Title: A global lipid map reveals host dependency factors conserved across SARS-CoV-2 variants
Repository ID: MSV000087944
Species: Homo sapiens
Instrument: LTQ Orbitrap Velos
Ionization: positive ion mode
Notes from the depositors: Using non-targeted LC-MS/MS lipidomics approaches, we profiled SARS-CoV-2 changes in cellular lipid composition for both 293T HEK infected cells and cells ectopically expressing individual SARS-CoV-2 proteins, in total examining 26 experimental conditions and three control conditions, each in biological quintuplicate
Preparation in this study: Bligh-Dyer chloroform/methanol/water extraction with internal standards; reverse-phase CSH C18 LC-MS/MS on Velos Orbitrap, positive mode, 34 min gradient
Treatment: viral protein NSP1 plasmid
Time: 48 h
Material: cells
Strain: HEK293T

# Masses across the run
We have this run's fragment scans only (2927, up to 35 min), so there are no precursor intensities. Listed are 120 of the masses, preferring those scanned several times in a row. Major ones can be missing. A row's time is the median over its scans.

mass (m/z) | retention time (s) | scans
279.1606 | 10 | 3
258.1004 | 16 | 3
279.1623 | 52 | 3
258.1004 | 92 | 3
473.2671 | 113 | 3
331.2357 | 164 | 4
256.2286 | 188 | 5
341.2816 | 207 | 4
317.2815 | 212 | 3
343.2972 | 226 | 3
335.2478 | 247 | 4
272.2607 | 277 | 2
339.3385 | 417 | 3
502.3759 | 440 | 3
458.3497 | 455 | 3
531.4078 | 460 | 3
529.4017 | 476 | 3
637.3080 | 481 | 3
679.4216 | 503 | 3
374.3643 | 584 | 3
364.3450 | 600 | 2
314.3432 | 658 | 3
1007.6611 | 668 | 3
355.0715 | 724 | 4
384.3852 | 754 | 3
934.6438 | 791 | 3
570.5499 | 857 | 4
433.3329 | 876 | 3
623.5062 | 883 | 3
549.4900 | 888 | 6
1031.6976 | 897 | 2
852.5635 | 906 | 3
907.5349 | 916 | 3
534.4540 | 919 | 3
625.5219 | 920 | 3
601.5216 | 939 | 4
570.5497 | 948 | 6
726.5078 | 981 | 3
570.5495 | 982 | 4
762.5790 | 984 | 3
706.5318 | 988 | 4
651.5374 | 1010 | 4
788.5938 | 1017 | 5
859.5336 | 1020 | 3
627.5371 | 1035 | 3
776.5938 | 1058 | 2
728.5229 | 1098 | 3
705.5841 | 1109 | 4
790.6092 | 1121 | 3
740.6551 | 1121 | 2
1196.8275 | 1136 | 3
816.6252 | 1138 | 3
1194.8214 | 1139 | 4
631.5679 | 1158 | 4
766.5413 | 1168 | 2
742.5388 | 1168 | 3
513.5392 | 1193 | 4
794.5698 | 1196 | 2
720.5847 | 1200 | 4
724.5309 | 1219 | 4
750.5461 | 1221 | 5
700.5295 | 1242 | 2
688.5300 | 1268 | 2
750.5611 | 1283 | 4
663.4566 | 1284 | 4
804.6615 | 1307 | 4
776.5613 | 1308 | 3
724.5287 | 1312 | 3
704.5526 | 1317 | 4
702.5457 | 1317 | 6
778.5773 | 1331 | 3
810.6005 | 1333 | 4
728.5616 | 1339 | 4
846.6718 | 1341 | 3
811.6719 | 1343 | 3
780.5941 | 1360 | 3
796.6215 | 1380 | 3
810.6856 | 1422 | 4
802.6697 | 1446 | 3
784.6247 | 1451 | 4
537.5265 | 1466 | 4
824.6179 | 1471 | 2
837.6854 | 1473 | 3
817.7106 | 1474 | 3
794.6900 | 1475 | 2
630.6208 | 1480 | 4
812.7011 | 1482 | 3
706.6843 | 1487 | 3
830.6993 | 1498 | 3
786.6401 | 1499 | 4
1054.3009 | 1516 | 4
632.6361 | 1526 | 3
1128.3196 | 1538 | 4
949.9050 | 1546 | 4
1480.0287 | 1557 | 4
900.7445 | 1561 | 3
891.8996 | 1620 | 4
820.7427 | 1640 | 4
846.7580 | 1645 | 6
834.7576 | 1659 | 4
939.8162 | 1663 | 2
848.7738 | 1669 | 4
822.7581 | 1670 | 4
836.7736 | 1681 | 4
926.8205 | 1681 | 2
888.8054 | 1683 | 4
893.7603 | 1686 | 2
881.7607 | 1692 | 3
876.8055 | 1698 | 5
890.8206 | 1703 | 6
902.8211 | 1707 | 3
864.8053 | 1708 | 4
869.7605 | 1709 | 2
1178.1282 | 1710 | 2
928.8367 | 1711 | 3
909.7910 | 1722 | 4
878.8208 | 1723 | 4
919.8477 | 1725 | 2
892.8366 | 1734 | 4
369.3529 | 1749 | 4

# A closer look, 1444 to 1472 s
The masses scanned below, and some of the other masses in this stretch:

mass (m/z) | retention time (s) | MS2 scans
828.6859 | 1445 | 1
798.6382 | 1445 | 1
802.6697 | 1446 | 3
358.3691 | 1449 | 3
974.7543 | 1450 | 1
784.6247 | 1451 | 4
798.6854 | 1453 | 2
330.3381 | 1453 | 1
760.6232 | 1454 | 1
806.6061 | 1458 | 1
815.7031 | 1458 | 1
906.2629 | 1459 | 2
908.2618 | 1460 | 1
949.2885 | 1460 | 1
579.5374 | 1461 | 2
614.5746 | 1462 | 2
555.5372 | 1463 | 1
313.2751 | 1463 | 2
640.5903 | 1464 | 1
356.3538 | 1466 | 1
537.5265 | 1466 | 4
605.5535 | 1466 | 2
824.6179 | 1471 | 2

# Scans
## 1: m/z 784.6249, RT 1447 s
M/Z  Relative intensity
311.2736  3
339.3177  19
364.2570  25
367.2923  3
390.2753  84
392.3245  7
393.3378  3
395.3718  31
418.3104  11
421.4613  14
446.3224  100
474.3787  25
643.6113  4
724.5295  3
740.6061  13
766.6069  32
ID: Tentative composition C45H87NO7P+.

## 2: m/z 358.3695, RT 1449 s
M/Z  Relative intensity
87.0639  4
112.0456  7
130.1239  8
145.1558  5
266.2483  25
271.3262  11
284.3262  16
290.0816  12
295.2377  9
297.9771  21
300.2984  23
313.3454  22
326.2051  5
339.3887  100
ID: Tentative composition C22H48NO2+.

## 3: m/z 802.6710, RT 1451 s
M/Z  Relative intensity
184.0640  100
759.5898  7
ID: Tentative composition C46H93NO7P+. This scan alone may not settle the call.

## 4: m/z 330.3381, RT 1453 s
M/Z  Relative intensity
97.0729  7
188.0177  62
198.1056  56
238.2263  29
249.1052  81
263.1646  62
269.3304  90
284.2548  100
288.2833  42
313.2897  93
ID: Likely formula C20H40O2 ([M+NH4]+, ion C20H44NO2+). Some main peaks are unassigned, so the spectrum may be mixed.

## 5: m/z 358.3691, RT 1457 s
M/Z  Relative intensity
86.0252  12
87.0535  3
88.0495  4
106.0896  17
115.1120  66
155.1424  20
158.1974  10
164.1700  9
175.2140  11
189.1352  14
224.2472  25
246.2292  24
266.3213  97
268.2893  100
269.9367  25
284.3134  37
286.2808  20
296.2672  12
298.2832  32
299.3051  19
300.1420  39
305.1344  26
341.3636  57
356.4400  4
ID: Tentative composition C22H48NO2+. Some main peaks are unassigned, so the spectrum may be mixed.

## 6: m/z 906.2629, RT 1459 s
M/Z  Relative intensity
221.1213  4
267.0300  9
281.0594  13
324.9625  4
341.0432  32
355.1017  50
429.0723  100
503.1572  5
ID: Reads as siloxane background ion. This scan alone may not settle the call.

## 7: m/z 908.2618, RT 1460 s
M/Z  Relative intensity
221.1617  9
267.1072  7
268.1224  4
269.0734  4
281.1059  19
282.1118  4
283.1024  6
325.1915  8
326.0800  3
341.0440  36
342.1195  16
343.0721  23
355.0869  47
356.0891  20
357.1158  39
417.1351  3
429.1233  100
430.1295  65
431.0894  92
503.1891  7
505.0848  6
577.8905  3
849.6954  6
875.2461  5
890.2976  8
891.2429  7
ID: Reads as siloxane background ion. This scan alone may not settle the call.

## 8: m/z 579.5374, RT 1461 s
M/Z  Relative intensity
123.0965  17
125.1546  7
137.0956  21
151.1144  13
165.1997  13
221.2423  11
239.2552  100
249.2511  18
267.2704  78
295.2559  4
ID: Composition C37H71O4+; not identified further. This scan alone may not settle the call.

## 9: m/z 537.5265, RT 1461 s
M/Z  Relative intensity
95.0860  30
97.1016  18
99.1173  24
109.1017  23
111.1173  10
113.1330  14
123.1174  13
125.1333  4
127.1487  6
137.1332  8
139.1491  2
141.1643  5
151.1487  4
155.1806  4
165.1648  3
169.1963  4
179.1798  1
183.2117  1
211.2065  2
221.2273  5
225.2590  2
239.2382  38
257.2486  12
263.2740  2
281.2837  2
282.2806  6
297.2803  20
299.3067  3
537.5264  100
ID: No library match. Tentative formulas, best first: C35H69O3+, score 0.88. The first would be C35H68O3 as [M+H]+. Under C35H69O3+: fragments: 297.2803 C19H37O2+, 263.2740 C19H35+, 257.2486 C16H33O2+, 239.2382 C16H31O+, 225.2590 C16H33+, 221.2273 C16H29+, 211.2065 C14H27O+, 169.1963 C12H25+, 165.1648 C12H21+, 155.1806 C11H23+, 151.1487 C11H19+, 141.1643 C10H21+, 139.1491 C10H19+, 137.1332 C10H17+, 127.1487 C9H19+, 125.1333 C9H17+, 123.1174 C9H15+, 113.1330 C8H17+, 111.1173 C8H15+, 109.1017 C8H13+, 99.1173 C7H15+, 97.1016 C7H13+, 95.0860 C7H11+.

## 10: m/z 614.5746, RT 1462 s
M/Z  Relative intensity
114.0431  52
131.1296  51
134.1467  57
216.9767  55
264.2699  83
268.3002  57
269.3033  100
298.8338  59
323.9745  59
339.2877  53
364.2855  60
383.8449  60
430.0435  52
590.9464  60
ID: Tentative composition C37H76NO5+.

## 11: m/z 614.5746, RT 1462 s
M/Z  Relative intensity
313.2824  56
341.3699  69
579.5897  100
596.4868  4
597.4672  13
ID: Tentative composition C37H76NO5+. This scan alone may not settle the call. Some main peaks are unassigned, so the spectrum may be mixed.

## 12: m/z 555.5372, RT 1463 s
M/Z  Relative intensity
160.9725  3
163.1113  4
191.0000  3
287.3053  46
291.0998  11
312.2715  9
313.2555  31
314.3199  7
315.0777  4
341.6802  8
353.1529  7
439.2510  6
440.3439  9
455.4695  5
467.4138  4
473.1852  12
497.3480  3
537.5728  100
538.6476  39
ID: Tentative composition C35H71O4+. This ion alone may not settle the call. Some main peaks are unassigned, so the spectrum may be mixed.

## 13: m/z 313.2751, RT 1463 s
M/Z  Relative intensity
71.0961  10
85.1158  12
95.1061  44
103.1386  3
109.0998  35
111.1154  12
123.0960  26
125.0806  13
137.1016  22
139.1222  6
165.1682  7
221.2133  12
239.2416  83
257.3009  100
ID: Composition C19H37O3+; not identified further. This scan alone may not settle the call. Some main peaks are unassigned, so the spectrum may be mixed.

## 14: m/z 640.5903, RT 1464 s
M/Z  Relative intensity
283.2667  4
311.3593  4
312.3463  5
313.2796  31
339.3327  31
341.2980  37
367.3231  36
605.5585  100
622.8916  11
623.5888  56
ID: Composition C39H78NO5+; not identified further.

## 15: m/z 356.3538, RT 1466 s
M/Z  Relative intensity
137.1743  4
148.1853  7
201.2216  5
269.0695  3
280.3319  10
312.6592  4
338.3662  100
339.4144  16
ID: Composition C22H46NO2+; not identified further. Some main peaks are unassigned, so the spectrum may be mixed.

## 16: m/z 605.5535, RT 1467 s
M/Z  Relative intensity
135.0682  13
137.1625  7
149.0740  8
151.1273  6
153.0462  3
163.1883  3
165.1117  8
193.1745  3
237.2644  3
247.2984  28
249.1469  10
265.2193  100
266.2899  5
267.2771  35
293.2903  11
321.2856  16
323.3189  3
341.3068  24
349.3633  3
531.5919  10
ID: Composition C39H73O4+; not identified further. This scan alone may not settle the call. Some main peaks are unassigned, so the spectrum may be mixed.

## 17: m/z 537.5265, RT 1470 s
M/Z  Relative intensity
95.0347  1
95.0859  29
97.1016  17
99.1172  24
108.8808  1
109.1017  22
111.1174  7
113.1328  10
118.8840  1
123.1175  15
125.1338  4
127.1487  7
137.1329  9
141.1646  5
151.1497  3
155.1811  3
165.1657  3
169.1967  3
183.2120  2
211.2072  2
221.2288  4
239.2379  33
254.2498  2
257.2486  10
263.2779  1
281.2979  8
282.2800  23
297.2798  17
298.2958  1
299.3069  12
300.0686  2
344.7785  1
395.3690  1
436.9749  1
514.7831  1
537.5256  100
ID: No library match. Tentative formulas, best first: C35H69O3+, score 0.66. The first would be C35H68O3 as [M+H]+. Under C35H69O3+: peaks explained: 297.2798 C19H37O2+, 257.2486 C16H33O2+, 239.2379 C16H31O+, 211.2072 C14H27O+, 183.2120 C13H27+, 169.1967 C12H25+, 155.1811 C11H23+, 151.1497 C11H19+, 141.1646 C10H21+, 137.1329 C10H17+, 127.1487 C9H19+, 125.1338 C9H17+, 123.1175 C9H15+, 113.1328 C8H17+, 111.1174 C8H15+, 109.1017 C8H13+, 99.1172 C7H15+, 97.1016 C7H13+, 95.0859 C7H11+.

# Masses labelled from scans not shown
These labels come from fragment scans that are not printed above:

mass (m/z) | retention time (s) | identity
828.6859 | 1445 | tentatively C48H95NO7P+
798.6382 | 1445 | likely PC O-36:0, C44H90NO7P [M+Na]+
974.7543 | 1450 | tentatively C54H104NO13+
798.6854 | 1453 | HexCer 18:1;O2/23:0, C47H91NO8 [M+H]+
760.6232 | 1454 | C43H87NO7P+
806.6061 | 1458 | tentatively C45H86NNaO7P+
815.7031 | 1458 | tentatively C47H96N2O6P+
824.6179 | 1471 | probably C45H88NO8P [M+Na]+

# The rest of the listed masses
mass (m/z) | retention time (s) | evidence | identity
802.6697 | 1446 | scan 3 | tentatively C46H93NO7P+
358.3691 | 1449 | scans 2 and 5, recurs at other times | tentatively C22H48NO2+ (perhaps background, or a peak's tail)
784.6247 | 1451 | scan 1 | tentatively C45H87NO7P+
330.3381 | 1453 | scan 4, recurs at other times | probably C20H40O2 [M+NH4]+ (the spectrum may be mixed) (perhaps background, or a peak's tail)
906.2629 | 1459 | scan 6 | probably a siloxane background ion
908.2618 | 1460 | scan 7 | probably a siloxane background ion
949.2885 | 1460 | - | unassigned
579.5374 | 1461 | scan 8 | probably C37H71O4+
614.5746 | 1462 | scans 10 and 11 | tentatively C37H76NO5+
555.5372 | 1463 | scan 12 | tentatively C35H71O4+ (the spectrum may be mixed)
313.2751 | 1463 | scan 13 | probably C19H37O3+ (the spectrum may be mixed)
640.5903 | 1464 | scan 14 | probably C39H78NO5+
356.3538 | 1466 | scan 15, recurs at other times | probably C22H46NO2+ (the spectrum may be mixed) (perhaps background, or a peak's tail)
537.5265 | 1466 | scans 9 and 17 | unassigned
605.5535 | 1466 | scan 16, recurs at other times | probably C39H73O4+ (the spectrum may be mixed) (perhaps background, or a peak's tail)